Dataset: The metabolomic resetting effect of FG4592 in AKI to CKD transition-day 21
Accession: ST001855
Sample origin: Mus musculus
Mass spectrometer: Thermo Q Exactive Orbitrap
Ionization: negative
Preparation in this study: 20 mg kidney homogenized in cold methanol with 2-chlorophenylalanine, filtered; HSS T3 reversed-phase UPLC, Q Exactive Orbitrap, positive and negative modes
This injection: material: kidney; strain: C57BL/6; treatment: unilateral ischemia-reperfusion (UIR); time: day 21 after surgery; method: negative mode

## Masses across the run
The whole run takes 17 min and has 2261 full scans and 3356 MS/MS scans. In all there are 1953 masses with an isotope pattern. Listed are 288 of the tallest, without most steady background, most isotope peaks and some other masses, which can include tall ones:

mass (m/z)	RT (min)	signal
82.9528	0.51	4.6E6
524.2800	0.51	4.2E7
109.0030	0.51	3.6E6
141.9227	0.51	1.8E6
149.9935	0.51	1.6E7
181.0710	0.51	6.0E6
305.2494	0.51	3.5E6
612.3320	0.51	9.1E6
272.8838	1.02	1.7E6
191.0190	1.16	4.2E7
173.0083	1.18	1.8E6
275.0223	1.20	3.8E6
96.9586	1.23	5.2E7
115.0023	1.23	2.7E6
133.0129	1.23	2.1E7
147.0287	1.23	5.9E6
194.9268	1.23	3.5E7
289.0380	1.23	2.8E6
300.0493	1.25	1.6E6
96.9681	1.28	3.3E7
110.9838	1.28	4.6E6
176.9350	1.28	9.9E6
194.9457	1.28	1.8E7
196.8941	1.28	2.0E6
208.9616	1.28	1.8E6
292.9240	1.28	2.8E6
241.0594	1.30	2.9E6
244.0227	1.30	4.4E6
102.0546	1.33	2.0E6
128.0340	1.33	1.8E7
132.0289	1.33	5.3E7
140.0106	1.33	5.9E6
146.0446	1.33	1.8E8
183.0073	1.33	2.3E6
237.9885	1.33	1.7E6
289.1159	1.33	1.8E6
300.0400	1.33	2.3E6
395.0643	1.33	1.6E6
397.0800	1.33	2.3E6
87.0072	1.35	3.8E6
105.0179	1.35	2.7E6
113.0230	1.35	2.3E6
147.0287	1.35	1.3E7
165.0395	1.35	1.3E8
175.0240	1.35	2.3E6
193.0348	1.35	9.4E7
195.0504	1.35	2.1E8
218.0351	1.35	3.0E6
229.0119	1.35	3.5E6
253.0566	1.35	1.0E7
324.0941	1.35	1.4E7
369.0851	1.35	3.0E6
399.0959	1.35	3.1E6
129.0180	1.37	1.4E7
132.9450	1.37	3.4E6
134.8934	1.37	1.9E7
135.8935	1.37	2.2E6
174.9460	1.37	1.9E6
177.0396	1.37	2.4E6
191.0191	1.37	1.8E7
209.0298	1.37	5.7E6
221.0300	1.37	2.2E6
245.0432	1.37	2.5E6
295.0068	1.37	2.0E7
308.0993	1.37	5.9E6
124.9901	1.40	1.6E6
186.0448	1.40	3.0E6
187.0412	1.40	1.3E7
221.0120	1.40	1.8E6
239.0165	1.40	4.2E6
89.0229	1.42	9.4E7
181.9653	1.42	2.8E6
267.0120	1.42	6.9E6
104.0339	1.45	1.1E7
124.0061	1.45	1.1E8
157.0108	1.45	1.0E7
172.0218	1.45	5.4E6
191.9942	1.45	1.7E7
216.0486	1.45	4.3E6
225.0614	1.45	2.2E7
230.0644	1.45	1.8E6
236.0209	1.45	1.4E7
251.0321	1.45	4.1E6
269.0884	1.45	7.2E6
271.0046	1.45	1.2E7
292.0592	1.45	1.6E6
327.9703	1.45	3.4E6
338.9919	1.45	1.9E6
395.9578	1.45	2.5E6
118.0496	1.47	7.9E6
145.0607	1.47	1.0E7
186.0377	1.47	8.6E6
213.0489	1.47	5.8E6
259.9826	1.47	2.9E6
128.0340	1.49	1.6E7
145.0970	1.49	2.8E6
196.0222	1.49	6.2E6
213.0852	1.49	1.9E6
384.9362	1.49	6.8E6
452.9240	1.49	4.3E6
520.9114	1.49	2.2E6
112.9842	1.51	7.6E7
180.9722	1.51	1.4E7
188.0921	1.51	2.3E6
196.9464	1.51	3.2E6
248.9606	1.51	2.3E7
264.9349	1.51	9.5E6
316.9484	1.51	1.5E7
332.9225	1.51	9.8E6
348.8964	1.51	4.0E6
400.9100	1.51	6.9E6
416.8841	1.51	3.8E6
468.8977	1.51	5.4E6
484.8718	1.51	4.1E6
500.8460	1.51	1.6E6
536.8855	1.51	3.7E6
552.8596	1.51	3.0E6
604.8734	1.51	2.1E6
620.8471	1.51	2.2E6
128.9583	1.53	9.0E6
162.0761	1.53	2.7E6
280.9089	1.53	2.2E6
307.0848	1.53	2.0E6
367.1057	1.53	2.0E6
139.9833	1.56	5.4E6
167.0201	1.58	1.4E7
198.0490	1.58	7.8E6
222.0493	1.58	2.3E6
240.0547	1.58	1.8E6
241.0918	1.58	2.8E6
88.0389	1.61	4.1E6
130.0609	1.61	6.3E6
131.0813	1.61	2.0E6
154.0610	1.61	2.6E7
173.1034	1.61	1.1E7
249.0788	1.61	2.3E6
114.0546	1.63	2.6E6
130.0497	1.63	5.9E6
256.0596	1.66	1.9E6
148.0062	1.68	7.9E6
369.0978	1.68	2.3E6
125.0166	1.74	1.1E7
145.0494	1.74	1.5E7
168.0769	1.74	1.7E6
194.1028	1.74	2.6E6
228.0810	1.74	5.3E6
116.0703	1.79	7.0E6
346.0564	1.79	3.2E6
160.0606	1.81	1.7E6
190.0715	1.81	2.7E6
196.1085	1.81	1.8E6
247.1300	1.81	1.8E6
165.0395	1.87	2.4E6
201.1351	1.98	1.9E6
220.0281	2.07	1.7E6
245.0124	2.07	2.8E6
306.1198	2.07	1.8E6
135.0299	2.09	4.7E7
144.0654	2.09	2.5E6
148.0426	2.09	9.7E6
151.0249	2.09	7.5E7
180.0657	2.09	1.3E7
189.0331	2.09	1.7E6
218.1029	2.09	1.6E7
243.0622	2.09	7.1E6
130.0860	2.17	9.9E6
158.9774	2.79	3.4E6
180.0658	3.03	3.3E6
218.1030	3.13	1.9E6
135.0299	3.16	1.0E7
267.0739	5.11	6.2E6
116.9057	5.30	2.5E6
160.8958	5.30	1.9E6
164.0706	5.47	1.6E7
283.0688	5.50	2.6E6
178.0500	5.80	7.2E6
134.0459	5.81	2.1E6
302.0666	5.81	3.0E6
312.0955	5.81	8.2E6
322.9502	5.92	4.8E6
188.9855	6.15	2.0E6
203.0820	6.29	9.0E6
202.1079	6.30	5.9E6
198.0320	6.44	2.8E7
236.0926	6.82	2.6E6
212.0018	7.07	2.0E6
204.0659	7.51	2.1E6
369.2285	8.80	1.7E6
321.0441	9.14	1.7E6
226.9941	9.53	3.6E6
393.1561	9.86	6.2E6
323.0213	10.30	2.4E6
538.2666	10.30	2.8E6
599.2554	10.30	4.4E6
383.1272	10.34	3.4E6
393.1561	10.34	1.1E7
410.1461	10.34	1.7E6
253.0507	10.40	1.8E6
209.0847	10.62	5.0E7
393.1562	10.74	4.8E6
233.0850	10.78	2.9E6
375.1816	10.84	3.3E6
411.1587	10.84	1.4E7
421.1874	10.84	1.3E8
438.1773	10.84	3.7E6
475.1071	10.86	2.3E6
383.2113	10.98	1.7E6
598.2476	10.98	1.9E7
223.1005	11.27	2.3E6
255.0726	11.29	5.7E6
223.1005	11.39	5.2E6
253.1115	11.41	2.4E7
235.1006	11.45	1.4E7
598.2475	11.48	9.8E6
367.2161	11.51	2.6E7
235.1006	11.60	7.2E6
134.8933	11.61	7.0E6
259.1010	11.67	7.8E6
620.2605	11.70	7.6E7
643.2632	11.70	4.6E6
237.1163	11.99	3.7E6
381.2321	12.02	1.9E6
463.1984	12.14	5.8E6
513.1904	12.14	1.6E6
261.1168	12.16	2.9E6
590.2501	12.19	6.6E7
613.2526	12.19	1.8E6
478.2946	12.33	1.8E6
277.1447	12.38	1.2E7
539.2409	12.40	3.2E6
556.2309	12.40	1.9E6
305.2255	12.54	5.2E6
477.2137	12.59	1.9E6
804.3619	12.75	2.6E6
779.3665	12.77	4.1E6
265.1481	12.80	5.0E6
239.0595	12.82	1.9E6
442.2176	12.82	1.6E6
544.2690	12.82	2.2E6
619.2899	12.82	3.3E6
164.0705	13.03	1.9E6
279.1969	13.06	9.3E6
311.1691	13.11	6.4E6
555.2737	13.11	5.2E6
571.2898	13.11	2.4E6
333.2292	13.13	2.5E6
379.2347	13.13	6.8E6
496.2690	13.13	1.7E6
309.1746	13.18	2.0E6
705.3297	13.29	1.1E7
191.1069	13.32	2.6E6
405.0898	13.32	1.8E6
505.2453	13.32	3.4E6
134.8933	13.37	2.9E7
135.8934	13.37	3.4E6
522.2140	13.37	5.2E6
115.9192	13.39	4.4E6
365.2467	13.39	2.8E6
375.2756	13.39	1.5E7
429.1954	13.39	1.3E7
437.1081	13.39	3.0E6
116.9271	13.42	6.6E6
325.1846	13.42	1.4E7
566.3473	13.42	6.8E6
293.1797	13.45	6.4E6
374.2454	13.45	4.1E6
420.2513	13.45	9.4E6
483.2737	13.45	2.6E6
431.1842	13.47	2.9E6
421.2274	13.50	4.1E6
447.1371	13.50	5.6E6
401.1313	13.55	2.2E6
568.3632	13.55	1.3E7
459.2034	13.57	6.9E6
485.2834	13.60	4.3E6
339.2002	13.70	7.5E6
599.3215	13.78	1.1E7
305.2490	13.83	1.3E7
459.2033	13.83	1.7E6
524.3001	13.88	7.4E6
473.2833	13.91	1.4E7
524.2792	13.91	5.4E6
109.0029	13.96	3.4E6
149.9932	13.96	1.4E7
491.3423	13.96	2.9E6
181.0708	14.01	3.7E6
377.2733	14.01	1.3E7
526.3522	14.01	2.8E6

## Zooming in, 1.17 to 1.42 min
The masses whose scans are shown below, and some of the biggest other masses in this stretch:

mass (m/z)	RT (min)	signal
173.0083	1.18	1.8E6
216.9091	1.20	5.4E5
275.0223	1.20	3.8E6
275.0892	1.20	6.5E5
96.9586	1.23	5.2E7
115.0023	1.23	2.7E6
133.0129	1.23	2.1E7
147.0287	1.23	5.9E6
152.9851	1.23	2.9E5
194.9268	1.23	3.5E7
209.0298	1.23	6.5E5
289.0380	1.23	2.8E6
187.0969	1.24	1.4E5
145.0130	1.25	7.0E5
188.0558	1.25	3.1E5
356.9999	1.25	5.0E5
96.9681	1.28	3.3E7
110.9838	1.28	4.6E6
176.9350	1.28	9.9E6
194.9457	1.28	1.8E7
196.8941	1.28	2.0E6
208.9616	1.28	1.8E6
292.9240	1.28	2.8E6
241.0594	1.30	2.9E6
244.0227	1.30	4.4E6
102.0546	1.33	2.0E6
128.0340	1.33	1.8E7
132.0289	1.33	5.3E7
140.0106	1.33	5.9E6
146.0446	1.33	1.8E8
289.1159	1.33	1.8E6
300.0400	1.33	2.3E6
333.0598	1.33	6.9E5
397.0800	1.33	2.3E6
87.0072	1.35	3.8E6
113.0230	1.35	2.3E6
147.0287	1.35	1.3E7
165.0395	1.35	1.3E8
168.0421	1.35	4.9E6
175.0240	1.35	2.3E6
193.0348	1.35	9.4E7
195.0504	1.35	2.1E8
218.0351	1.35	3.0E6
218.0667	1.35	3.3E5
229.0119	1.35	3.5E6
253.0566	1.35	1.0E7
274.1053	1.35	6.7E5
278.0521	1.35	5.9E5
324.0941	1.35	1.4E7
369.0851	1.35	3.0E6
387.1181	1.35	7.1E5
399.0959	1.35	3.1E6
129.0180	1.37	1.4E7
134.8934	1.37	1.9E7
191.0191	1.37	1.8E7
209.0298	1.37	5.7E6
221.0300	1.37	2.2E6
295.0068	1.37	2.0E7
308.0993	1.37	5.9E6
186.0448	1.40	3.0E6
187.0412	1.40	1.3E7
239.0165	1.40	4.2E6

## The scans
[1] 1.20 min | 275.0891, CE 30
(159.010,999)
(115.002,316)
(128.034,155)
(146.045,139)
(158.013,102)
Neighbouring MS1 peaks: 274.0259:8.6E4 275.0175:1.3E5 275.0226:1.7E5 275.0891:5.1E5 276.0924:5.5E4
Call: Ion formula C10H15N2O7-; adduct and structure open.

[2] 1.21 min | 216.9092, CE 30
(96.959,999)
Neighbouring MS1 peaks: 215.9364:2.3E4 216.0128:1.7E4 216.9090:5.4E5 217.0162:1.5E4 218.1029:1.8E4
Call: Likely inorganic or metal-containing ion. A better scan would help confirm this. (p = 0.77)

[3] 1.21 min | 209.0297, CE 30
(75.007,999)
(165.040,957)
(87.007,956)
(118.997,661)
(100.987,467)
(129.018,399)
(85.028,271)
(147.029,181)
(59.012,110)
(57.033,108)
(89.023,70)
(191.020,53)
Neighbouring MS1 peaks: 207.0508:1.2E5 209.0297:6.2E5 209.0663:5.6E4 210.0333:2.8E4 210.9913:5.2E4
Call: Ion formula C6H9O8-; adduct and structure open. (p = 0.99).
Annotated peaks:
- 57.033 C3H5O-
- 59.012 C2H3O2-
- 75.007 C2H3O3-
- 85.028 C4H5O2-
- 87.007 C3H3O3-
- 89.023 C3H5O3-
- 100.987 C3HO4-
- 118.997 C3H3O5- loss of C3H6O3
- 129.018 C5H5O4- loss of CH4O4
- 147.029 C5H7O5- loss of CH2O3
- 165.040 C5H9O6- loss of CO2
- 191.020 C6H7O7- loss of H2O

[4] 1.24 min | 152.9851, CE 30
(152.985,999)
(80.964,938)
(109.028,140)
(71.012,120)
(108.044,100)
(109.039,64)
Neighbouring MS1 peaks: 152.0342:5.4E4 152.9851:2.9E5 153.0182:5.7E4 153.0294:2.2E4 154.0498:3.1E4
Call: [M-H]- of C3H6O5S; best candidate, uncertain: 3-Sulfopropanoic acid, O=C(O)CCS(=O)(=O)O. (p = 0.55).
Structure candidates for C3H6O5S [M-H]-, most likely first:
- 0.55 3-Sulfopropanoic acid, O=C(O)CCS(=O)(=O)O
- 0.05 3-hydroxy-2-oxopropane-1-sulfonic acid, O=C(CO)CS(=O)(=O)O
- 0.40 none of these
Annotated peaks:
- 71.012 C3H3O2- loss of H2O3S
- 80.964 HO3S- loss of C3H4O2
- 152.985 precursor

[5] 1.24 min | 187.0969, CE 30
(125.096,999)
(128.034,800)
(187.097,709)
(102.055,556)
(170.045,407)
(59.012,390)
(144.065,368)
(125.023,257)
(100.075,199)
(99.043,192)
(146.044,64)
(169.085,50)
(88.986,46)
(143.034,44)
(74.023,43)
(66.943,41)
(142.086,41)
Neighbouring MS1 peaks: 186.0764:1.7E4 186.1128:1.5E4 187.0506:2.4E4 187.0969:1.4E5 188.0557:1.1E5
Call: Ion formula C9H15O4-; adduct and structure open. A better scan would help confirm this.

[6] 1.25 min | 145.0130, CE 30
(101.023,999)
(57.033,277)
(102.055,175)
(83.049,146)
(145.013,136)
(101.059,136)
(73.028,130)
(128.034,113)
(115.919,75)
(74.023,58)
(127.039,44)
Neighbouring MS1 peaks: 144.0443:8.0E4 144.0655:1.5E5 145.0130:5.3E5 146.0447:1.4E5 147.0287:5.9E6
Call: Ion formula C5H5O5-; adduct and structure open. (p = 0.92).
Annotated peaks:
- 57.033 C3H5O- loss of C2O4
- 73.028 C3H5O2- loss of C2O3
- 101.023 C4H5O3- loss of CO2
- 145.013 precursor

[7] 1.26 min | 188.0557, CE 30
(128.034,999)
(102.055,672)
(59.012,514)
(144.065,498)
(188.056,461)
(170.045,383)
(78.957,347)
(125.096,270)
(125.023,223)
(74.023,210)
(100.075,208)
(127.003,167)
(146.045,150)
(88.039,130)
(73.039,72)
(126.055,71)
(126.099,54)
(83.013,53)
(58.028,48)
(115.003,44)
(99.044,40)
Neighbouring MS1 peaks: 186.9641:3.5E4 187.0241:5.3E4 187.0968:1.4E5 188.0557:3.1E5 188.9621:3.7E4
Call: [M-H]- of C7H11NO5. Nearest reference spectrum N-acetyl-dl-glutamic acid, CC(=O)NC(CCC(=O)O)C(=O)O; the fit is partial, so an isomer is as likely.
Annotated peaks:
- 58.028 C2H4NO-
- 59.012 C2H3O2-
- 100.075 C5H10NO- loss of C2O4
- 102.055 C4H8NO2- loss of C3H2O3
- 126.055 C6H8NO2- loss of CH2O3
- 128.034 C5H6NO3- loss of C2H4O2
- 144.065 C6H10NO3- loss of CO2
- 146.045 C5H8NO4- loss of C2H2O
- 170.045 C7H8NO4- loss of H2O
- 188.056 precursor

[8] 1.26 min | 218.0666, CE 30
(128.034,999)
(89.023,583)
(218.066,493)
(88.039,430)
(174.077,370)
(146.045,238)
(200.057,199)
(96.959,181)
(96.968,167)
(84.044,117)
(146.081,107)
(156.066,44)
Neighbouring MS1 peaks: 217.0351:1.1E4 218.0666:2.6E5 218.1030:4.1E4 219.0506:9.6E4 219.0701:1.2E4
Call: Ion formula C8H12NO6-; adduct and structure open. (p = 0.98).
Annotated peaks:
- 84.044 C4H6NO-
- 88.039 C3H6NO2-
- 89.023 C3H5O3-
- 128.034 C5H6NO3- loss of C3H6O3
- 146.045 C5H8NO4- loss of C3H4O2
- 146.081 C6H12NO3- loss of C2O3
- 156.066 C7H10NO3- loss of CH2O3
- 174.077 C7H12NO4- loss of CO2
- 200.057 C8H10NO5- loss of H2O
- 218.066 precursor

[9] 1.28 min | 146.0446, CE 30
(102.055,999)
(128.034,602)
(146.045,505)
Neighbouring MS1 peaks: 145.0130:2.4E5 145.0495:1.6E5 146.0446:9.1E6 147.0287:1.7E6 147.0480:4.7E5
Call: Ion formula C5H8NO4-; adduct and structure open. (p = 1.00).
Annotated peaks:
- 102.055 C4H8NO2- loss of CO2
- 128.034 C5H6NO3- loss of H2O
- 146.045 precursor

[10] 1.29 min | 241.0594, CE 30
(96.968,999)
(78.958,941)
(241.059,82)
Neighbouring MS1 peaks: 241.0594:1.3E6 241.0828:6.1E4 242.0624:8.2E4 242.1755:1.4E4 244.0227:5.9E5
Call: Ion C6H14N2O6P-, likely [M-H]- of C6H15N2O6P; structure open. (p = 0.96).
Structure candidates for C6H15N2O6P [M-H]-, most likely first:
- 0.06 NCCCNC(COP(=O)(O)O)C(=O)O (in silico)
- 0.05 5-phosphonooxy-lysine, NCC(CCC(N)C(=O)O)OP(=O)(O)O
- 0.89 none of these
Annotated peaks:
- 78.958 O3P-
- 96.968 H2O4P-
- 241.059 precursor

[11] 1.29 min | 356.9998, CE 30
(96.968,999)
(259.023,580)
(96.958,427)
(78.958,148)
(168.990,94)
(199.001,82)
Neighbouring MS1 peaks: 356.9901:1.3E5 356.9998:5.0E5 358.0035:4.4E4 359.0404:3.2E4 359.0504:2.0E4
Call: Ion formula C6H15O13P2-; adduct and structure open. (p = 0.99).
Annotated peaks:
- 78.958 O3P-
- 96.968 H2O4P-
- 168.990 C3H6O6P-
- 199.001 C4H8O7P-
- 259.023 C6H12O9P- loss of H3PO4

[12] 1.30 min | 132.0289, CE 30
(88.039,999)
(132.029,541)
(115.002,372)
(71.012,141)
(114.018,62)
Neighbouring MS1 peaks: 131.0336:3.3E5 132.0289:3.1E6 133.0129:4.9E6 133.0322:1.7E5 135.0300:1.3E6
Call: Ion formula C4H6NO4-; adduct and structure open. (p = 0.92).
Annotated peaks:
- 71.012 C3H3O2- loss of CH3NO2
- 88.039 C3H6NO2- loss of CO2
- 114.018 C4H4NO3- loss of H2O
- 115.002 C4H3O4- loss of NH3
- 132.029 precursor

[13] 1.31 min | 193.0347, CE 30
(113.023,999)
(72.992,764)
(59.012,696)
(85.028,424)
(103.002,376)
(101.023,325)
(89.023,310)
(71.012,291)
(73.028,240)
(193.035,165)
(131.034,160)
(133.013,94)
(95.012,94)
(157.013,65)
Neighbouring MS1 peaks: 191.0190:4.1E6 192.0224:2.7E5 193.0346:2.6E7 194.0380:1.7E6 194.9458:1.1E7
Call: Ion formula C6H9O7-; adduct and structure open. (p = 1.00).
Annotated peaks:
- 59.012 C2H3O2-
- 71.012 C3H3O2-
- 72.992 C2HO3-
- 73.028 C3H5O2-
- 85.028 C4H5O2-
- 89.023 C3H5O3-
- 95.012 C5H3O2-
- 101.023 C4H5O3- loss of C2H4O4
- 103.002 C3H3O4- loss of C3H6O3
- 113.023 C5H5O3- loss of CH4O4
- 131.034 C5H7O4- loss of CH2O3
- 133.013 C4H5O5- loss of C2H4O2
- 157.013 C6H5O5- loss of 2 H2O
- 193.035 precursor

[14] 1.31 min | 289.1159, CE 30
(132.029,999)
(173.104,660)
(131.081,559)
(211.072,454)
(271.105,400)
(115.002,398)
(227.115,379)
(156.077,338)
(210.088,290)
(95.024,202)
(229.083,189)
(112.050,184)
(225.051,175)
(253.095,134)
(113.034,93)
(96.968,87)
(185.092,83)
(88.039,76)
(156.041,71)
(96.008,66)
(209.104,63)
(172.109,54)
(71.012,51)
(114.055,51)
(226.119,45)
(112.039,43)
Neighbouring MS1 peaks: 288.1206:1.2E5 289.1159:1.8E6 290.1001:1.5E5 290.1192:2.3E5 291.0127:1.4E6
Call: [M-H]- of C10H18N4O6: Argininosuccinic acid, N=C(NCCCC(N)C(=O)O)NC(CC(=O)O)C(=O)O. (p = 1.00).
Structure candidates for C10H18N4O6 [M-H]-, most likely first:
- 1.00 Argininosuccinic acid, N=C(NCCCC(N)C(=O)O)NC(CC(=O)O)C(=O)O
- 0.00 none of these
Annotated peaks:
- 71.012 C3H3O2-
- 88.039 C3H6NO2-
- 95.024 C4H3N2O-
- 96.008 C4H2NO2-
- 112.039 C5H6NO2-
- 112.050 C4H6N3O-
- 113.034 C4H5N2O2-
- 115.002 C4H3O4- (*C(CC(=O)O)C(=O)O)
- 131.081 C5H11N2O2- (*NCCCC(N)C(=O)O)
- 132.029 C4H6NO4- (*NC(CC(=O)O)C(=O)O)
- 156.041 C5H6N3O3-
- 156.077 C6H10N3O2- (*C(=N)NCCCC(N)C(=O)O)
- 173.104 C6H13N4O2- (*NC(=N)NCCCC(N)C(=O)O)
- 185.092 C8H13N2O3-
- 209.104 C9H13N4O2- loss of CH4O4
- 210.088 C9H12N3O3- loss of CH5NO3
- 211.072 C9H11N2O4- loss of CH6N2O2
- 225.051 C9H9N2O5-
- 227.115 C9H15N4O3- loss of CH2O3
- 229.083 C9H13N2O5- loss of CH4N2O
- 253.095 C10H13N4O4- loss of 2 H2O
- 271.105 C10H15N4O5- loss of H2O

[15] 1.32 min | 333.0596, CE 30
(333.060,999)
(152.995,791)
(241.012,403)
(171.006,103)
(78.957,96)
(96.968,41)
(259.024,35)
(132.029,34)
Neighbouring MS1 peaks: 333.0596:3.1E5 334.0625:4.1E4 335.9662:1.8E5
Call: Ion C9H18O11P-, likely [M-H]- of C9H19O11P; structure open. (p = 1.00).
Structure candidates for C9H19O11P [M-H]-, most likely first:
- 0.49 Glycerylphosphoinositol, O=P(O)(OCC(O)CO)OC1C(O)C(O)C(O)C(O)C1O
- 0.07 O=P(O)(OCC(O)CO)OC1OC(CO)C(O)C(O)C1O
- 0.03 O=P(O)(OC(CO)CO)OC1C(O)C(O)C(O)C(O)C1O (in silico)
- 0.41 none of these
Annotated peaks:
- 78.957 O3P-
- 96.968 H2O4P-
- 152.995 C3H6O5P-
- 171.006 C3H8O6P-
- 241.012 C6H10O8P- loss of C3H8O3
- 333.060 precursor

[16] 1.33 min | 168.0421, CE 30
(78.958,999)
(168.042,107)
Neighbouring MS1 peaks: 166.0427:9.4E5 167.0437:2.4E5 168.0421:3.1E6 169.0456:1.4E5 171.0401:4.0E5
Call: Ion C4H11NO4P-, likely [M-H]- of C4H12NO4P; structure open. (p = 0.98).
Structure candidates for C4H12NO4P [M-H]-, most likely first:
- 0.14 Demanyl phosphate, CN(C)CCOP(=O)(O)O
- 0.04 3-aminobutan-2-yl dihydrogen phosphate, CC(N)C(C)OP(=O)(O)O
- 0.82 none of these
Annotated peaks:
- 78.958 O3P- loss of C4H11NO
- 168.042 precursor

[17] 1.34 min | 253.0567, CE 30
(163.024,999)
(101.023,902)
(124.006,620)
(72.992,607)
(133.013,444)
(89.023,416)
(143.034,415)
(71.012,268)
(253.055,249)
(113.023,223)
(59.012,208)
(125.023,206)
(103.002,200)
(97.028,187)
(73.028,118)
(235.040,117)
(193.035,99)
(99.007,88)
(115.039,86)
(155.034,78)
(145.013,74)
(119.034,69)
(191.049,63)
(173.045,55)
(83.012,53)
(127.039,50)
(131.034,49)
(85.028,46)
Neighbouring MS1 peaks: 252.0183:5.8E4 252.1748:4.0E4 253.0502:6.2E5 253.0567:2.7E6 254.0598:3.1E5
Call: [M+CH3COO]- of C6H10O7; a weak lead is 2,3,4,5-tetrahydroxy-6-oxohexanoic acid, O=CC(O)C(O)C(O)C(O)C(=O)O or something close to it. Another ion of the same compound would help confirm this. (p = 0.59).
Annotated peaks:
- 59.012 C2H3O2-
- 71.012 C3H3O2-
- 72.992 C2HO3-
- 73.028 C3H5O2-
- 83.012 C4H3O2-
- 85.028 C4H5O2-
- 89.023 C3H5O3-
- 97.028 C5H5O2-
- 99.007 C4H3O3-
- 101.023 C4H5O3-
- 103.002 C3H3O4-
- 113.023 C5H5O3-
- 115.039 C5H7O3-
- 119.034 C4H7O4-
- 125.023 C6H5O3-
- 127.039 C6H7O3-
- 131.034 C5H7O4-
- 133.013 C4H5O5-
- 143.034 C6H7O4-
- 145.013 C5H5O5-
- 155.034 C7H7O4-
- 163.024 C5H7O6- loss of C3H6O3
- 173.045 C7H9O5- loss of CH4O4
- 193.035 C6H9O7- loss of C2H4O2
- 253.055 precursor

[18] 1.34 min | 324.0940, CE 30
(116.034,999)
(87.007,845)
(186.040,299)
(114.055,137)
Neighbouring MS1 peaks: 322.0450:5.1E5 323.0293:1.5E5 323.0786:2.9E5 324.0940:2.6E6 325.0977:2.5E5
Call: Level 2: N-Glycolylneuraminic acid | C11H19NO10 | [M-H]- | O=C(CO)NC1C(O)CC(O)(C(=O)O)OC1C(O)C(O)CO.
Annotated peaks:
- 87.007 C3H3O3-
- 114.055 C5H8NO2-
- 116.034 C4H6NO3-
- 186.040 C7H8NO5-

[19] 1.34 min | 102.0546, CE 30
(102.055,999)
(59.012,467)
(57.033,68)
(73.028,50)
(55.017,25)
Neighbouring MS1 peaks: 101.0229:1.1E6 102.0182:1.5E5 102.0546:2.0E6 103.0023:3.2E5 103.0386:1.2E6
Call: Elutes with scan 9, whose fragments include this mass, so it may be a piece broken off in the ion source. Without that clue: Ion formula C4H8NO2-; adduct and structure open. Possibly formed in the source. (p = 0.92).
Annotated peaks:
- 55.017 C3H3O- loss of CH5NO
- 57.033 C3H5O- loss of CH3NO
- 59.012 C2H3O2- loss of C2H5N
- 73.028 C3H5O2- loss of CH3N
- 102.055 precursor

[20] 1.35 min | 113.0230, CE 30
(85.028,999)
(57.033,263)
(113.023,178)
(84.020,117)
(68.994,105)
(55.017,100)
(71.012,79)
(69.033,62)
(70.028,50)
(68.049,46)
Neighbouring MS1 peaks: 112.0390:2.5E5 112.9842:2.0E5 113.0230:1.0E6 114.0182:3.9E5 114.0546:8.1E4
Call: Comes out with scan 17, whose fragments include this mass, so it may be a piece formed before the scan. From this scan alone: Ion formula C5H5O3-; adduct and structure open. Possibly formed in the source. (p = 1.00).
Annotated peaks:
- 55.017 C3H3O- loss of C2H2O2
- 57.033 C3H5O- loss of C2O2
- 69.033 C4H5O- loss of CO2
- 71.012 C3H3O2- loss of C2H2O
- 85.028 C4H5O2- loss of CO
- 113.023 precursor

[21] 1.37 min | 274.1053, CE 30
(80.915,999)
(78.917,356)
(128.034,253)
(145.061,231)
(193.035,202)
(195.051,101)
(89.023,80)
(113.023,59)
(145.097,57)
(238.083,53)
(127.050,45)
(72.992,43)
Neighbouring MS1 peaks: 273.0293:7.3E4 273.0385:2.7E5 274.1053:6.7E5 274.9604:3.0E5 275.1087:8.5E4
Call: Mass differences fit C5H7NO3 to 145.061. By mass alone: 89.023 C3H5O3-.

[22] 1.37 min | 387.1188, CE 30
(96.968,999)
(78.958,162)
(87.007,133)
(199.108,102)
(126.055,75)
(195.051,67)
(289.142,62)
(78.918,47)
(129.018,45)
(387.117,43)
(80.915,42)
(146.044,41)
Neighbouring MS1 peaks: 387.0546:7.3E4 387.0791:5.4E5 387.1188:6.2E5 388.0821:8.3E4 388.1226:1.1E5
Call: Ion C12H24N2O10P-, likely [M-H]- of C12H25N2O10P; structure open. (p = 0.94).
Annotated peaks:
- 78.958 O3P-
- 87.007 C3H3O3-
- 96.968 H2O4P-
- 126.055 C6H8NO2-
- 129.018 C5H5O4-
- 146.044 C5H8NO4-
- 387.117 precursor

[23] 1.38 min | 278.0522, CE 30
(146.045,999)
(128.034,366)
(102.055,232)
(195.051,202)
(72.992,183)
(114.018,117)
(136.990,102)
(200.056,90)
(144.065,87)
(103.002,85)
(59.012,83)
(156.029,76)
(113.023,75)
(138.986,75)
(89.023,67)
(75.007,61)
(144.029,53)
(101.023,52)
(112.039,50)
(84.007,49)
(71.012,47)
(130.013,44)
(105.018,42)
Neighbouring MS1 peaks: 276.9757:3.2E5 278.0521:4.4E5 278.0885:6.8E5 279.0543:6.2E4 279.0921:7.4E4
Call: Ranked ion formulas (unconfirmed): C9H12NO9- 0.40; C10H16NO4S2- 0.10. By mass alone: 114.018 C4H4NO3-, 103.002 C3H3O4-, 102.055 C4H8NO2-, 89.023 C3H5O3-, 75.007 C2H3O3-, 72.992 C2HO3-, 59.012 C2H3O2-. The spectrum may be mixed.

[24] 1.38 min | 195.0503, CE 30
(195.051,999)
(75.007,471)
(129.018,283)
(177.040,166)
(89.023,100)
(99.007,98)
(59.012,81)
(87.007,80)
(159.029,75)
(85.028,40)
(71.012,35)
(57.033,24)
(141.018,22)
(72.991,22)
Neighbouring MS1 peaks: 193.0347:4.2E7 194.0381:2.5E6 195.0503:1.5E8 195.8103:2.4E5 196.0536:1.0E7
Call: [M-H]- of C6H12O7. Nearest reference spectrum Gluconic acid, O=C(O)C(O)C(O)C(O)C(O)CO; the fit is partial, so an isomer is as likely.
Annotated peaks:
- 57.033 C3H5O-
- 59.012 C2H3O2-
- 71.012 C3H3O2-
- 72.991 C2HO3-
- 75.007 C2H3O3-
- 85.028 C4H5O2-
- 87.007 C3H3O3-
- 89.023 C3H5O3-
- 99.007 C4H3O3-
- 129.018 C5H5O4-
- 141.018 C6H5O4- loss of 3 H2O
- 159.029 C6H7O5- loss of 2 H2O
- 177.040 C6H9O6- loss of H2O
- 195.051 precursor

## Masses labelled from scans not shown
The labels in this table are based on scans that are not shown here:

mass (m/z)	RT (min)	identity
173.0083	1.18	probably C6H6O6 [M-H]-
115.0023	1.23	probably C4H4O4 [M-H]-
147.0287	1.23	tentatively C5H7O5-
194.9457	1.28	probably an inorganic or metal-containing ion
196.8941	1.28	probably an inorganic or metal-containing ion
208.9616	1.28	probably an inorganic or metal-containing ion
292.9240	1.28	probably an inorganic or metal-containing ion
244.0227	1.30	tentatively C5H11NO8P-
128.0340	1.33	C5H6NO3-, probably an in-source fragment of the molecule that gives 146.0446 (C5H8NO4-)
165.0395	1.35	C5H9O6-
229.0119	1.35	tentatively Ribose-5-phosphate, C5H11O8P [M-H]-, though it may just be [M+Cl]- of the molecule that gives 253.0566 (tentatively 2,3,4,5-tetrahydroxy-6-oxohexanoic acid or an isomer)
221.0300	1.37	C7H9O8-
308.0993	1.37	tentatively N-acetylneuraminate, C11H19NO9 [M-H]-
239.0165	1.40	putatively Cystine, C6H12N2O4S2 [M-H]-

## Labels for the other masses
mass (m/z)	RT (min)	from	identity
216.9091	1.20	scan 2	probably an inorganic or metal-containing ion
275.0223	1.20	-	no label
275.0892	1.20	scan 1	probably C10H15N2O7-
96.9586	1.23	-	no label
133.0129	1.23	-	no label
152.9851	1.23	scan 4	tentatively 3-Sulfopropanoic acid, C3H6O5S [M-H]-
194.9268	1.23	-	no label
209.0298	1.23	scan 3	C6H9O8-
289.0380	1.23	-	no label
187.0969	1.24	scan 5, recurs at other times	probably C9H15O4- (perhaps background, or a peak's tail)
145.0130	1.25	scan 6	C5H5O5-
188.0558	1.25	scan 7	tentatively N-acetyl-dl-glutamic acid or an isomer, C7H11NO5 [M-H]-
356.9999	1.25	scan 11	C6H15O13P2-
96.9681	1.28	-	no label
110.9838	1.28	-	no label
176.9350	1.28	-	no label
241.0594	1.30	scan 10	probably C6H15N2O6P [M-H]-
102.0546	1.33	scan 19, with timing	C4H8NO2-, probably an in-source fragment of the molecule that gives 146.0446 (C5H8NO4-)
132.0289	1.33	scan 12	C4H6NO4-
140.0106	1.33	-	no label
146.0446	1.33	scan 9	C5H8NO4-
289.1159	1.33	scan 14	Argininosuccinic acid, C10H18N4O6 [M-H]-
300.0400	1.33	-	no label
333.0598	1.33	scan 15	probably C9H19O11P [M-H]-
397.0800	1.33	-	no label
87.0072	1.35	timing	probably an in-source fragment of the molecule that gives 324.0941 (putatively N-Glycolylneuraminic acid)
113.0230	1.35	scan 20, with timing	C5H5O3-, probably an in-source fragment of the molecule that gives 253.0566 (tentatively 2,3,4,5-tetrahydroxy-6-oxohexanoic acid or an isomer)
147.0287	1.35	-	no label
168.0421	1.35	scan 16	probably C4H12NO4P [M-H]-
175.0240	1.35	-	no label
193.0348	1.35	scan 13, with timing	probably [M-H]- of the molecule that gives 253.0566 (tentatively 2,3,4,5-tetrahydroxy-6-oxohexanoic acid or an isomer)
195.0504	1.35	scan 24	tentatively Gluconic acid or an isomer, C6H12O7 [M-H]-
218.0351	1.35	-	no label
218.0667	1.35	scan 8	C8H12NO6-
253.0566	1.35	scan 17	tentatively 2,3,4,5-tetrahydroxy-6-oxohexanoic acid or an isomer, C6H10O7 [M+CH3COO]-
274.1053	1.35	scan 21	no label
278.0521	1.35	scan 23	no label
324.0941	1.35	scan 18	putatively N-Glycolylneuraminic acid, C11H19NO10 [M-H]-
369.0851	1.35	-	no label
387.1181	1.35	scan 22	probably C12H25N2O10P [M-H]-
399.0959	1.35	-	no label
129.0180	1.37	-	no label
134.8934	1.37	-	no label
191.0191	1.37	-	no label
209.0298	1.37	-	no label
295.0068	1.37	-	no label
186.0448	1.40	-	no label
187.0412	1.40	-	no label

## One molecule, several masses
- At 1.35 min, 2 masses probably come from one molecule, putatively N-Glycolylneuraminic acid (C11H19NO10): 324.0941 [M-H]- and 87.0072 fragment.
- At 1.35 min, 3 masses probably come from one molecule, tentatively 2,3,4,5-tetrahydroxy-6-oxohexanoic acid or an isomer (C6H10O7): 253.0566 [M+CH3COO]-, 193.0348 [M-H]- and 113.0230 fragment.